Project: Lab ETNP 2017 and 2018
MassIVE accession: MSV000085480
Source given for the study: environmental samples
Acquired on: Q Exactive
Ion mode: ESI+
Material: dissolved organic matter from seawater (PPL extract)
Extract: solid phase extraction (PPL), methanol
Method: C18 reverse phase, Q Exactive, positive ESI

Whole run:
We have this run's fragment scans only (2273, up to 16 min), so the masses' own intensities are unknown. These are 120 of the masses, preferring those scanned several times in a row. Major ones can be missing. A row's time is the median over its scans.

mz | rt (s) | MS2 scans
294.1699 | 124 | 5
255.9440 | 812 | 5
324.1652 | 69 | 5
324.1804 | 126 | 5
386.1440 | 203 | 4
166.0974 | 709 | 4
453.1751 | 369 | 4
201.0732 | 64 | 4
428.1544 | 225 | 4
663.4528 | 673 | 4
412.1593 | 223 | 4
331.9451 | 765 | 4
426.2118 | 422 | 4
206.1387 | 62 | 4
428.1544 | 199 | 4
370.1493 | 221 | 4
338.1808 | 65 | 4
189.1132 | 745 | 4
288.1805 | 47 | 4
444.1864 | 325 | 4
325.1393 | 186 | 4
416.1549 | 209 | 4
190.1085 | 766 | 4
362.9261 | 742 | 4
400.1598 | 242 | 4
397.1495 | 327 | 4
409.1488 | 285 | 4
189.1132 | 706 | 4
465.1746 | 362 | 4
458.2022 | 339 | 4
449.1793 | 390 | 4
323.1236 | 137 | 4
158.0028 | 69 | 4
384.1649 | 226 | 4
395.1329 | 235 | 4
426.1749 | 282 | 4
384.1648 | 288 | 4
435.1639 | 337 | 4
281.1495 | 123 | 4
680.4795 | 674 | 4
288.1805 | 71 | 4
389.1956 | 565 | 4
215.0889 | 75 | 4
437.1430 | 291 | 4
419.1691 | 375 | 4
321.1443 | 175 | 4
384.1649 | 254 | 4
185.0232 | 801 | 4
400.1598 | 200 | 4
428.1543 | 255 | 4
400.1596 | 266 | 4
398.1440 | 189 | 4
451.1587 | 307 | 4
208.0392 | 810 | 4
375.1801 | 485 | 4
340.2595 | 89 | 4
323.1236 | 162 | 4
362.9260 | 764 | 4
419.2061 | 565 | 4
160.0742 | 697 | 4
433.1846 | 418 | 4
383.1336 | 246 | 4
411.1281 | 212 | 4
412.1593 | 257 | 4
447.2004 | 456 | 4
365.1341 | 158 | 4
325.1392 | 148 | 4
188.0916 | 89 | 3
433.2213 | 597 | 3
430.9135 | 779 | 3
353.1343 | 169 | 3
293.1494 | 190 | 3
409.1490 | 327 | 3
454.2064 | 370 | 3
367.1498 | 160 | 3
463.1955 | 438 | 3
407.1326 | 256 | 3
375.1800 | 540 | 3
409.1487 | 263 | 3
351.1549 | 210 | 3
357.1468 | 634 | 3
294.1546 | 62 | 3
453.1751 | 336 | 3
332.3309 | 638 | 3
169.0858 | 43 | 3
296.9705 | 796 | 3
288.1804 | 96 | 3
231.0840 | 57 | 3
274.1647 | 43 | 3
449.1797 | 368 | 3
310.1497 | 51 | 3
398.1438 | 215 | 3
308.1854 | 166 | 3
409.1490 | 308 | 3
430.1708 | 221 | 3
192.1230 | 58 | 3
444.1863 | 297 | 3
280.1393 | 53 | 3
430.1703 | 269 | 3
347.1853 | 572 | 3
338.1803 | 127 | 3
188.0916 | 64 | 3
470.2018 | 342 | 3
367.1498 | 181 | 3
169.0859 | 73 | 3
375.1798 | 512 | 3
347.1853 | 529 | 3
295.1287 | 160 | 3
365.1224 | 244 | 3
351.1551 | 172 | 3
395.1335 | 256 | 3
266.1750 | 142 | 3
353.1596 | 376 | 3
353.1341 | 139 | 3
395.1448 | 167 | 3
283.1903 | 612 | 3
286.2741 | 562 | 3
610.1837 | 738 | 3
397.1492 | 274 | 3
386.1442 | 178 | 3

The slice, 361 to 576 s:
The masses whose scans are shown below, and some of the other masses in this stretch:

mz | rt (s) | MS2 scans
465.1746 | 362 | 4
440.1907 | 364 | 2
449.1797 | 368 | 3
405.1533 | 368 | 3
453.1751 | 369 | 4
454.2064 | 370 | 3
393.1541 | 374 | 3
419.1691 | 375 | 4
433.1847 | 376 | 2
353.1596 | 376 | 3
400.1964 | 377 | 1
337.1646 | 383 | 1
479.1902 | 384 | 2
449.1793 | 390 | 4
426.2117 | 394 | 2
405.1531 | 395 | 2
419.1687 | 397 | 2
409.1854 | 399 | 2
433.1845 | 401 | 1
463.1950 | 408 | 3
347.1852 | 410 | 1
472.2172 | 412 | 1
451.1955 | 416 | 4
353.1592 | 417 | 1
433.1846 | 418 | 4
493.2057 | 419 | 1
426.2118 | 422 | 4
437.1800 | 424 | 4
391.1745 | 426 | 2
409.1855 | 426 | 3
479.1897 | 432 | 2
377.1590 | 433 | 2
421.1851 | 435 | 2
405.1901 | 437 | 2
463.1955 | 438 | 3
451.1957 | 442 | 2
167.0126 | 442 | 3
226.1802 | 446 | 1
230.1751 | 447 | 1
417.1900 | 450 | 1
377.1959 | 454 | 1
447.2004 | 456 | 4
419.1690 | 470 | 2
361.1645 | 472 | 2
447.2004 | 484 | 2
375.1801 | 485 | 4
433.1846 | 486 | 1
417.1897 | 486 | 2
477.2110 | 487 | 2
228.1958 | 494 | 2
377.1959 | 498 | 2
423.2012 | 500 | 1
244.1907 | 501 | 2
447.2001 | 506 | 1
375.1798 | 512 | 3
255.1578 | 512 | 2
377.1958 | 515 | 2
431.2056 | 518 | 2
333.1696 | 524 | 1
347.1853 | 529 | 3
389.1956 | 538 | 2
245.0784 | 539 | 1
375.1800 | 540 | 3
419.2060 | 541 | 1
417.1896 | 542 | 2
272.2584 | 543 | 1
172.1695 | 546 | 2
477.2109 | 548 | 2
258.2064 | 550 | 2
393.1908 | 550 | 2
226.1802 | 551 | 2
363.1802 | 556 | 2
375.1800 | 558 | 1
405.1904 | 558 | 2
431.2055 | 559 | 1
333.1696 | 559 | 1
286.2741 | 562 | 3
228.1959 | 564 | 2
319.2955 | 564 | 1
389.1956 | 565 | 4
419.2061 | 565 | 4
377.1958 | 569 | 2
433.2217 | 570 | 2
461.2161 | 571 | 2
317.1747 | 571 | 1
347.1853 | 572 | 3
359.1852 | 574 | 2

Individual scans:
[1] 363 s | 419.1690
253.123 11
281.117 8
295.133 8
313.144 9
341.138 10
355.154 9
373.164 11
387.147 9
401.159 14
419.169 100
Reads as calcium adduct ion (CaC16H31N2O8+). (p = 0.66)

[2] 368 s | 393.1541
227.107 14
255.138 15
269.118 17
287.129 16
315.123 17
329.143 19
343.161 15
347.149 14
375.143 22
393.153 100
C20H25O8+; most likely C20H24O8 as [M+H]+. No structure assigned. (p = 0.89).
Peak assignments: 393.153: C20H25O8+ (precursor); 375.143: C20H23O7+ loss of H2O; 347.149: C19H23O6+ loss of CH2O2; 315.123: C18H19O5+ loss of C2H6O3; 287.129: C17H19O4+ loss of C3H6O4; 269.118: C17H17O3+ loss of C3H8O5; 255.138: C17H19O2+ loss of C3H6O6; 227.107: C15H15O2+ loss of C5H10O6

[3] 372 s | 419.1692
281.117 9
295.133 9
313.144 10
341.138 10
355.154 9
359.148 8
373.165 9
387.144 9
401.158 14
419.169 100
Ion formula probably C22H27O8+. A better scan would help confirm this. (p = 0.90).
Peak assignments: 419.169: C22H27O8+ (precursor); 387.144: C21H23O7+ loss of CH4O; 373.165: C21H25O6+ loss of CH2O2; 359.148: C20H23O6+ loss of C2H4O2; 355.154: C21H23O5+ loss of CH2O2 + H2O; 341.138: C20H21O5+ loss of C2H6O3; 313.144: C19H21O4+ loss of C3H6O4; 295.133: C19H19O3+ loss of C3H8O5; 281.117: C18H17O3+ loss of C4H10O5

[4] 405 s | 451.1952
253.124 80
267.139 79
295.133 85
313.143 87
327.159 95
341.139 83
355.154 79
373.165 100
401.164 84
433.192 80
The ion is C23H31O9+. (p = 0.91).
Peak assignments: 373.165: C21H25O6+ loss of C2H6O3; 355.154: C21H23O5+; 341.139: C20H21O5+; 327.159: C20H23O4+ loss of C3H8O5; 313.143: C19H21O4+ loss of C4H10O5; 267.139: C18H19O2+ loss of C5H12O7

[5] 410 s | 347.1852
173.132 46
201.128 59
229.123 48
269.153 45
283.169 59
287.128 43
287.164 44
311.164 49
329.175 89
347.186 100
The ion is C20H27O5+. May be an in-source fragment. (p = 1.00).
Peak assignments: 347.186: C20H27O5+ (precursor); 329.175: C20H25O4+ loss of H2O; 311.164: C20H23O3+ loss of 2 H2O; 287.164: C18H23O3+ loss of C2H4O2; 287.128: C17H19O4+ loss of C3H8O; 283.169: C19H23O2+ loss of CH2O2 + H2O; 269.153: C18H21O2+ loss of C2H6O3; 229.123: C15H17O2+ loss of C5H10O3; 201.128: C14H17O+ loss of C6H10O4; 173.132: C13H17+ loss of C7H10O5

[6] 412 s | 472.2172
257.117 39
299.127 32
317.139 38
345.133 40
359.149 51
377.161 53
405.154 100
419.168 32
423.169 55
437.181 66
C22H34NO10+; most likely C22H30O10 as [M+NH4]+. No structure assigned. (p = 0.93).
Peak assignments: 437.181: C22H29O9+ loss of H2O + NH3; 405.154: C21H25O8+; 359.149: C20H23O6+; 345.133: C19H21O6+; 257.117: C16H17O3+

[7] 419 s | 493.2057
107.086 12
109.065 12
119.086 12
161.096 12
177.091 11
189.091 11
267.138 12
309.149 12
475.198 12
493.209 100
Ion formula probably C25H33O10+. (p = 0.85).
Peak assignments: 493.209: C25H33O10+ (precursor); 309.149: C20H21O3+ loss of C5H12O7; 267.138: C18H19O2+; 189.091: C12H13O2+; 177.091: C11H13O2+; 161.096: C11H13O+; 119.086: C9H11+; 109.065: C7H9O+; 107.086: C8H11+

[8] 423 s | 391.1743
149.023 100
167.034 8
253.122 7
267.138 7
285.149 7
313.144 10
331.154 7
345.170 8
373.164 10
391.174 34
The ion is C21H27O7+. (p = 1.00).
Peak assignments: 391.174: C21H27O7+ (precursor); 373.164: C21H25O6+ loss of H2O; 345.170: C20H25O5+ loss of CH2O2; 331.154: C19H23O5+ loss of C2H4O2; 313.144: C19H21O4+ loss of C2H6O3; 285.149: C18H21O3+ loss of C3H6O4; 267.138: C18H19O2+ loss of C3H8O5; 253.122: C17H17O2+ loss of C4H10O5; 167.034: C8H7O4+; 149.023: C8H5O3+

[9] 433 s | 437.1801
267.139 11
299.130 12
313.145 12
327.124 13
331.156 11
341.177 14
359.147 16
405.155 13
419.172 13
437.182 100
C22H29O9+; most likely C22H28O9 as [M+H]+. No structure assigned.

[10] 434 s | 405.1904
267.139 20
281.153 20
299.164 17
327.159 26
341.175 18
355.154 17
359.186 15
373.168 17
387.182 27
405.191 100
C22H29O7+; most likely C22H28O7 as [M+H]+. No structure assigned. (p = 0.85).
Peak assignments: 405.191: C22H29O7+ (precursor); 359.186: C21H27O5+ loss of CH2O2; 355.154: C21H23O5+; 341.175: C21H25O4+ loss of CH2O2 + H2O; 327.159: C20H23O4+ loss of C2H6O3; 299.164: C19H23O3+ loss of C3H6O4; 281.153: C19H21O2+ loss of C3H8O5; 267.139: C18H19O2+ loss of C4H10O5

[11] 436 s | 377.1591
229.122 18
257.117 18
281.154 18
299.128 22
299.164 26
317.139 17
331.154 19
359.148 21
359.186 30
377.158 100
The ion is C20H25O7+. May be an in-source fragment. (p = 1.00).
Peak assignments: 377.158: C20H25O7+ (precursor); 359.148: C20H23O6+ loss of H2O; 331.154: C19H23O5+ loss of CH2O2; 317.139: C18H21O5+ loss of C2H4O2; 299.164: C19H23O3+ loss of CH2O4; 299.128: C18H19O4+ loss of C2H6O3; 281.154: C19H21O2+ loss of CH4O5; 257.117: C16H17O3+ loss of C4H8O4; 229.122: C15H17O2+ loss of C5H8O5

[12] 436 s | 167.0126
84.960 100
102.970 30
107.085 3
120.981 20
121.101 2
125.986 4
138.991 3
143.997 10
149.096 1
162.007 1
Reads as inorganic or metal-containing ion. (p = 0.80)

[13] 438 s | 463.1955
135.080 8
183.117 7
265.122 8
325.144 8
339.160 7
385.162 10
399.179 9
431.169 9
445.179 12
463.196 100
Ion formula probably C24H31O9+. (p = 0.57).
Peak assignments: 463.196: C24H31O9+ (precursor); 431.169: C23H27O8+ loss of CH4O; 399.179: C23H27O6+ loss of CH2O2 + H2O; 339.160: C21H23O4+ loss of C3H8O5; 325.144: C20H21O4+ loss of C4H10O5; 265.122: C18H17O2+ loss of C6H14O7; 183.117: C14H15+; 135.080: C9H11O+
Chance of each structure for C24H30O9 [M+H]+: 0.13 COC(=O)C1CC(OC(C)=O)C(=O)C2C1(C)CCC1C(=O)OC(C(O)c3ccco3)CC12C; 0.87 none of these

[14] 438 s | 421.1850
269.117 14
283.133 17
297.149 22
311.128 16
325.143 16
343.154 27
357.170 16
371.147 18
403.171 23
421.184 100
C22H29O8+; most likely C22H28O8 as [M+H]+. No structure assigned. (p = 0.87).
Peak assignments: 421.184: C22H29O8+ (precursor); 357.170: C21H25O5+ loss of CH2O2 + H2O; 343.154: C20H23O5+ loss of C2H6O3; 325.143: C20H21O4+; 311.128: C19H19O4+; 297.149: C19H21O3+ loss of C3H8O5; 283.133: C18H19O3+ loss of C4H10O5; 269.117: C17H17O3+ loss of C5H12O5

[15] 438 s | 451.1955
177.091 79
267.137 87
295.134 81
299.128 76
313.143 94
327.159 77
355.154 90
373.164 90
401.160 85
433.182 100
The ion is C23H31O9+. (p = 0.99).
Peak assignments: 401.160: C22H25O7+; 373.164: C21H25O6+ loss of C2H6O3; 355.154: C21H23O5+; 327.159: C20H23O4+ loss of C3H8O5; 313.143: C19H21O4+ loss of C4H10O5; 299.128: C18H19O4+ loss of C5H12O5; 267.137: C18H19O2+ loss of C5H12O7; 177.091: C11H13O2+

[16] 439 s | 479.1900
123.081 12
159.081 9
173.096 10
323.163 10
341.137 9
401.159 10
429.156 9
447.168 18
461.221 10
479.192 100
Ion formula probably C24H31O10+. A better scan would help confirm this. (p = 0.63).
Peak assignments: 479.192: C24H31O10+ (precursor); 429.156: C23H25O8+; 401.159: C22H25O7+ loss of C2H6O3; 341.137: C20H21O5+ loss of C4H10O5; 323.163: C21H23O3+ loss of C3H8O7; 173.096: C12H13O+; 159.081: C11H11O+; 123.081: C8H11O+

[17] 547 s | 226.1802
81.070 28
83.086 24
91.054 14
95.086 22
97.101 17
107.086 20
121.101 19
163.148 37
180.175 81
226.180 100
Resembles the [M+H-H2O]+ spectrum of Brassylic acid (O=C(O)CCCCCCCCCCCC(=O)O, m/z 227.1642); the precursor differs by +HN -O. Ion formula C13H24NO2+. Most simply O replaced by NH (such as acid to amide), position undetermined. The formula is firmer than the structure.
Peak assignments: 226.180: C13H24NO2+ (precursor); 180.175: C12H22N+ loss of CH2O2; 163.148: C12H19+ loss of CH5NO2; 121.101: C9H13+ loss of C4H11NO2; 107.086: C8H11+ loss of C5H13NO2; 97.101: C7H13+ loss of C6H11NO2; 95.086: C7H11+ loss of C6H13NO2; 91.054: C7H7+; 83.086: C6H11+ loss of C7H13NO2; 81.070: C6H9+ loss of C7H15NO2

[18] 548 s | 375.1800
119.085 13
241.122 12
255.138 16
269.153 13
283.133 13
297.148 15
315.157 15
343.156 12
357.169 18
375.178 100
The ion is C21H27O6+. (p = 1.00).
Peak assignments: 375.178: C21H27O6+ (precursor); 357.169: C21H25O5+ loss of H2O; 297.148: C19H21O3+ loss of C2H6O3; 283.133: C18H19O3+ loss of C3H8O3; 269.153: C18H21O2+ loss of C3H6O4; 255.138: C17H19O2+ loss of C4H8O4; 241.122: C16H17O2+ loss of C5H10O4; 119.085: C9H11+

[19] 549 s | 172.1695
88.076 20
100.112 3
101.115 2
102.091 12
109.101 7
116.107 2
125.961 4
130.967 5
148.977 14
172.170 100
C10H22NO+; most likely C10H21NO as [M+H]+. No structure assigned. (p = 0.97).
Peak assignments: 172.170: C10H22NO+ (precursor); 116.107: C6H14NO+ loss of C4H8; 109.101: C8H13+; 102.091: C5H12NO+ loss of C5H10; 100.112: C6H14N+ loss of C4H8O; 88.076: C4H10NO+ loss of C6H12
Chance of each structure for C10H21NO [M+H]+: 0.12 Decanamide, CCCCCCCCCC(N)=O; 0.07 N,N-Dimethyloctanamide, CCCCCCCC(=O)N(C)C; 0.81 none of these

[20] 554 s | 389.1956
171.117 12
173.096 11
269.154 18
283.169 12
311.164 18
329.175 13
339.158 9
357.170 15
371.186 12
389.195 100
The ion is C22H29O6+. (p = 1.00).
Peak assignments: 389.195: C22H29O6+ (precursor); 371.186: C22H27O5+ loss of H2O; 357.170: C21H25O5+ loss of CH4O; 339.158: C21H23O4+; 329.175: C20H25O4+ loss of C2H4O2; 311.164: C20H23O3+ loss of C2H6O3; 283.169: C19H23O2+ loss of C3H6O4; 269.154: C18H21O2+ loss of C4H8O4; 173.096: C12H13O+; 171.117: C13H15+

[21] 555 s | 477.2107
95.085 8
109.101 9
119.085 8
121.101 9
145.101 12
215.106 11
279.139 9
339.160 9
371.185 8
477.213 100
Ion formula probably C25H33O9+. A better scan would help confirm this. (p = 0.69).
Peak assignments: 477.213: C25H33O9+ (precursor); 371.185: C22H27O5+ loss of C3H6O4; 339.160: C21H23O4+ loss of C4H10O5; 279.139: C19H19O2+ loss of C6H14O7; 215.106: C14H15O2+; 145.101: C11H13+; 121.101: C9H13+; 119.085: C9H11+; 109.101: C8H13+; 95.085: C7H11+

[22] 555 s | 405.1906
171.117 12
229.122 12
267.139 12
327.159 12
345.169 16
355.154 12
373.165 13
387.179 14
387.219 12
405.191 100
C22H29O7+; most likely C22H28O7 as [M+H]+. No structure assigned. (p = 0.71). Class: Prenol lipids.
Peak assignments: 405.191: C22H29O7+ (precursor); 387.179: C22H27O6+ loss of H2O; 373.165: C21H25O6+ loss of CH4O; 355.154: C21H23O5+; 345.169: C20H25O5+ loss of C2H4O2; 327.159: C20H23O4+ loss of C2H6O3; 267.139: C18H19O2+ loss of C4H10O5; 229.122: C15H17O2+ loss of C7H12O5; 171.117: C13H15+

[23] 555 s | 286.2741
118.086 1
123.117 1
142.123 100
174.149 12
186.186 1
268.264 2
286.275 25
The ion is C17H36NO2+. (p = 0.99).
Peak assignments: 286.275: C17H36NO2+ (precursor); 174.149: C9H20NO2+ loss of C8H16; 142.123: C8H16NO+ loss of C9H20O

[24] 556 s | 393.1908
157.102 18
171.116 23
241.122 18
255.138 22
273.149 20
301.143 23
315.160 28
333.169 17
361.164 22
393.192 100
C21H29O7+; most likely C21H28O7 as [M+H]+. No structure assigned. (p = 0.71).
Peak assignments: 393.192: C21H29O7+ (precursor); 361.164: C20H25O6+ loss of CH4O; 333.169: C19H25O5+ loss of C2H4O2; 315.160: C19H23O4+ loss of C2H6O3; 301.143: C18H21O4+ loss of C3H8O3; 273.149: C17H21O3+ loss of C4H8O4; 255.138: C17H19O2+ loss of C4H10O5; 241.122: C16H17O2+ loss of C5H12O5; 171.116: C13H15+; 157.102: C12H13+
Chance of each structure for C21H28O7 [M+H]+: 0.06 C=C1CC23CC1(O)CCC2C1=CC(O)C(O)C(C)(C(=O)OC)C1C3C(=O)OC; 0.06 COC12OCC(O)C1(C)CCC1C2=CC2OC(=O)C3(C)C2C12CCC3(O)OC2; 0.03 C=C1CC23CC1(O)CCC2C1=CC(OC)C(O)C(C)(C(=O)O)C1C3C(=O)OC; 0.85 none of these

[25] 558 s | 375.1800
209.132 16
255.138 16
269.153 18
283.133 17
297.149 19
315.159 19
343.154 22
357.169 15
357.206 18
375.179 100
The ion is C21H27O6+. (p = 1.00).
Peak assignments: 375.179: C21H27O6+ (precursor); 357.169: C21H25O5+ loss of H2O; 343.154: C20H23O5+ loss of CH4O; 315.159: C19H23O4+ loss of C2H4O2; 297.149: C19H21O3+ loss of C2H6O3; 283.133: C18H19O3+ loss of C3H8O3; 269.153: C18H21O2+ loss of C3H6O4; 255.138: C17H19O2+ loss of C4H8O4; 209.132: C16H17+ loss of C5H10O6

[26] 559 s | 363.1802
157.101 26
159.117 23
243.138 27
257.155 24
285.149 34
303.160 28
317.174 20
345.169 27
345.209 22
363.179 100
C20H27O6+; most likely C20H26O6 as [M+H]+. No structure assigned. (p = 0.85).
Peak assignments: 363.179: C20H27O6+ (precursor); 345.169: C20H25O5+ loss of H2O; 317.174: C19H25O4+ loss of CH2O2; 303.160: C18H23O4+ loss of C2H4O2; 285.149: C18H21O3+ loss of C2H6O3; 243.138: C16H19O2+ loss of C4H8O4; 159.117: C12H15+; 157.101: C12H13+

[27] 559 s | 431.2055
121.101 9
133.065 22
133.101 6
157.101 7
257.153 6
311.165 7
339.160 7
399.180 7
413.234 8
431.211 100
Losses from the precursor: CH4O to 399.180. By mass alone: 157.101 C12H13+, 133.101 C10H13+, 121.101 C9H13+.

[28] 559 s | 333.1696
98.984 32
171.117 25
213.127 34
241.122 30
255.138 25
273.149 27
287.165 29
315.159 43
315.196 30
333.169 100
The ion is C19H25O5+. A better scan would help confirm this. (p = 0.97).
Peak assignments: 333.169: C19H25O5+ (precursor); 315.159: C19H23O4+ loss of H2O; 287.165: C18H23O3+ loss of CH2O2; 273.149: C17H21O3+ loss of C2H4O2; 255.138: C17H19O2+ loss of C2H6O3; 241.122: C16H17O2+ loss of C3H8O3; 213.127: C15H17O+ loss of C4H8O4; 171.117: C13H15+ loss of C6H10O5
Chance of each structure for C19H26O6 [M+H-H2O]+: 0.13 eurycomalide A, CC1CC(O)C(O)C2(C)C1=CC(=O)C1(C)C3C(=O)OC(C3C)C(O)C21; 0.87 none of these

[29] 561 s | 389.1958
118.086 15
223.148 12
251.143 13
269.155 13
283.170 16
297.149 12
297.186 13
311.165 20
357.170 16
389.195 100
The ion is C22H29O6+. (p = 1.00).
Peak assignments: 389.195: C22H29O6+ (precursor); 357.170: C21H25O5+ loss of CH4O; 311.165: C20H23O3+ loss of C2H6O3; 297.186: C20H25O2+ loss of C2H4O4; 297.149: C19H21O3+ loss of C3H8O3; 283.170: C19H23O2+ loss of C3H6O4; 251.143: C18H19O+ loss of C4H10O5; 223.148: C17H19+ loss of C5H10O6

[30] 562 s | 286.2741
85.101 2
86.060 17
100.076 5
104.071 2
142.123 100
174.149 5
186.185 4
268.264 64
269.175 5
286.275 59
The ion is C17H36NO2+. (p = 0.99).
Peak assignments: 286.275: C17H36NO2+ (precursor); 268.264: C17H34NO+ loss of H2O; 174.149: C9H20NO2+ loss of C8H16; 142.123: C8H16NO+ loss of C9H20O; 100.076: C5H10NO+ loss of C12H26O; 86.060: C4H8NO+

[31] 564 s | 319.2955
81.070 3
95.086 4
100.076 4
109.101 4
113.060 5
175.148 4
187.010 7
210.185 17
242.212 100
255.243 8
Tentative formulas, best first: C17H39N2O3+, score 0.10.

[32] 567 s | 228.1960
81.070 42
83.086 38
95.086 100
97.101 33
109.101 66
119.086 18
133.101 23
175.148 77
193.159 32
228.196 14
The ion is C13H26NO2+. (p = 1.00). Class: Fatty Acyls.
Peak assignments: 228.196: C13H26NO2+ (precursor); 193.159: C13H21O+ loss of H2O + NH3; 175.148: C13H19+ loss of 2 H2O + NH3; 133.101: C10H13+; 119.086: C9H11+; 109.101: C8H13+ loss of C5H13NO2; 97.101: C7H13+ loss of C6H13NO2; 95.086: C7H11+ loss of C6H15NO2; 83.086: C6H11+ loss of C7H15NO2; 81.070: C6H9+ loss of C7H17NO2

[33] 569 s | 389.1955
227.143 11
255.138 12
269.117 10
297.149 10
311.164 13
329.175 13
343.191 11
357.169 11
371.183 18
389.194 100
The ion is C22H29O6+. (p = 1.00). Class: Prenol lipids.
Peak assignments: 389.194: C22H29O6+ (precursor); 357.169: C21H25O5+ loss of CH4O; 343.191: C21H27O4+ loss of CH2O2; 329.175: C20H25O4+ loss of C2H4O2; 311.164: C20H23O3+ loss of C2H6O3; 297.149: C19H21O3+ loss of C3H8O3; 269.117: C17H17O3+ loss of C5H12O3; 255.138: C17H19O2+ loss of C5H10O4; 227.143: C16H19O+ loss of C6H10O5

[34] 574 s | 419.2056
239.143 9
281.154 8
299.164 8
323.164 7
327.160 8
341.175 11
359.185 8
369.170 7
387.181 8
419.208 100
Ion formula probably C23H31O7+. (p = 0.78).
Peak assignments: 419.208: C23H31O7+ (precursor); 387.181: C22H27O6+ loss of CH4O; 369.170: C22H25O5+; 359.185: C21H27O5+ loss of C2H4O2; 341.175: C21H25O4+ loss of C2H6O3; 327.160: C20H23O4+ loss of C3H8O3; 323.164: C21H23O3+; 299.164: C19H23O3+ loss of C4H8O4; 281.154: C19H21O2+ loss of C4H10O5; 239.143: C17H19O+ loss of C6H12O6

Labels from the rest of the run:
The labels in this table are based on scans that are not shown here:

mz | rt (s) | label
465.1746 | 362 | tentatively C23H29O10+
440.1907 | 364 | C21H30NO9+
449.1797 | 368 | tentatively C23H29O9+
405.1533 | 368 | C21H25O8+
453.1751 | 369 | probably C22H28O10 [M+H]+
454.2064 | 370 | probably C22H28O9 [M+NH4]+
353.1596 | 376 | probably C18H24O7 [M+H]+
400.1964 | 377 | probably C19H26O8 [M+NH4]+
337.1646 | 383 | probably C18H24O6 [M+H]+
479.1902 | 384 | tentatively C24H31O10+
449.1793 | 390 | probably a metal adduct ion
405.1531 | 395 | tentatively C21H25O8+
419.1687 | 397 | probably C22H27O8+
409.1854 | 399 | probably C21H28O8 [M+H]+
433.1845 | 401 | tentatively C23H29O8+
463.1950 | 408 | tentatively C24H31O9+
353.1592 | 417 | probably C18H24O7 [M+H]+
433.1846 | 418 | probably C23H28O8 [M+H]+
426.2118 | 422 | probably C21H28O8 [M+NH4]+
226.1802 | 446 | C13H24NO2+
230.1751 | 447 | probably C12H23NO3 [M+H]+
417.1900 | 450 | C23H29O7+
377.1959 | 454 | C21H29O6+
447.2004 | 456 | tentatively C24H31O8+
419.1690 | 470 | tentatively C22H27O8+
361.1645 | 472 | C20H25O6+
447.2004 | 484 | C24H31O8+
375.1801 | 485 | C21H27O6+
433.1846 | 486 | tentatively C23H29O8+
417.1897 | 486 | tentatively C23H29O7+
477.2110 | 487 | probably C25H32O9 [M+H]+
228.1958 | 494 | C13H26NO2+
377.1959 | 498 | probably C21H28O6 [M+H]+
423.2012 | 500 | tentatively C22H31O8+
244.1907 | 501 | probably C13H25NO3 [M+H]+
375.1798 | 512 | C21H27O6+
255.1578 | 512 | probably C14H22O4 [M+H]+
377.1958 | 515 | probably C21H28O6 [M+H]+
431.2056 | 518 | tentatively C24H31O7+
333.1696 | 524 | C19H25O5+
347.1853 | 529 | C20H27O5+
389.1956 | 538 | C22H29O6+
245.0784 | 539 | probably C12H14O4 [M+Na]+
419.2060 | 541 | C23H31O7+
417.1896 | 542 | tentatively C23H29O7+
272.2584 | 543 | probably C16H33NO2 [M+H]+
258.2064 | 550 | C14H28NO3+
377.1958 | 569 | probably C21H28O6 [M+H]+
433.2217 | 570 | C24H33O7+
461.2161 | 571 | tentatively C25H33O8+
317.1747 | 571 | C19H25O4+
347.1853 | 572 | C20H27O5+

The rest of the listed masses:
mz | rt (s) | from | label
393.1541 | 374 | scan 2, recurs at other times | probably C20H24O8 [M+H]+ (perhaps background, or a peak's tail)
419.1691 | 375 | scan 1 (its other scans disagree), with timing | probably [M+H-H2O]+ of the molecule that gives 454.2064 (C22H28O9)
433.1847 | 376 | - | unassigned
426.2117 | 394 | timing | probably [M+NH4]+ of the molecule that gives 409.1854 (C21H28O8)
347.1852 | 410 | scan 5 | C20H27O5+
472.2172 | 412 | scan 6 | probably C22H30O10 [M+NH4]+
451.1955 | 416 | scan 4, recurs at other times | C23H31O9+ (perhaps background, or a peak's tail)
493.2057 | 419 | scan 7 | tentatively C25H33O10+
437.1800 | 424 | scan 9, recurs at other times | probably C22H28O9 [M+H]+ (perhaps background, or a peak's tail)
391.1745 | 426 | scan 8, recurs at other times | C21H27O7+ (perhaps background, or a peak's tail)
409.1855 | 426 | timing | probably [M+H]+ of the molecule that gives 426.2118 (C21H28O8)
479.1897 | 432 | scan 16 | tentatively C24H31O10+
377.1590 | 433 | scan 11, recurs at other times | C20H25O7+ (perhaps background, or a peak's tail)
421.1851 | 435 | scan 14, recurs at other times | probably C22H28O8 [M+H]+ (perhaps background, or a peak's tail)
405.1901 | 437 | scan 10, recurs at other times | probably C22H28O7 [M+H]+ (perhaps background, or a peak's tail)
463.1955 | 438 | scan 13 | tentatively C24H31O9+
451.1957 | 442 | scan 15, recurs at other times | C23H31O9+ (perhaps background, or a peak's tail)
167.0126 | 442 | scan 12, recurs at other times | probably an inorganic or metal-containing ion (perhaps background, or a peak's tail)
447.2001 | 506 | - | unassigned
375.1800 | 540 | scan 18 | C21H27O6+
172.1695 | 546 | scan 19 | probably C10H21NO [M+H]+
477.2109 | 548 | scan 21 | tentatively C25H33O9+
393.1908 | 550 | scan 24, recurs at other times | probably C21H28O7 [M+H]+ (perhaps background, or a peak's tail)
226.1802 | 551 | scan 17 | C13H24NO2+
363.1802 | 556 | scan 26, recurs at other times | probably C20H26O6 [M+H]+ (perhaps background, or a peak's tail)
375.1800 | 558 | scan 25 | C21H27O6+
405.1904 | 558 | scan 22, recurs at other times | probably C22H28O7 [M+H]+ (perhaps background, or a peak's tail)
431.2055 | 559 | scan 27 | unassigned
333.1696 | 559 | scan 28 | probably C19H25O5+
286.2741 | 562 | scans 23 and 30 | C17H36NO2+
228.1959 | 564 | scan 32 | C13H26NO2+
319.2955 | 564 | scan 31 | unassigned
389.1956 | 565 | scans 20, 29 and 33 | C22H29O6+
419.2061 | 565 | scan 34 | tentatively C23H31O7+
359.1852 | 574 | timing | probably [M+H-H2O]+ of the molecule that gives 377.1958 (C21H28O6)

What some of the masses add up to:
- At 370 s, 2 masses probably come from one molecule, C22H28O9: 454.2064 [M+NH4]+ and 419.1691 [M+H-H2O]+.
- At 399 s, 2 masses probably come from one molecule, C21H28O8: 409.1854 [M+H]+ and 426.2117 [M+NH4]+.
- At 422 s, 2 masses probably come from one molecule, C21H28O8: 426.2118 [M+NH4]+ and 409.1855 [M+H]+.
- At 569 s, 2 masses probably come from one molecule, C21H28O6: 377.1958 [M+H]+ and 359.1852 [M+H-H2O]+.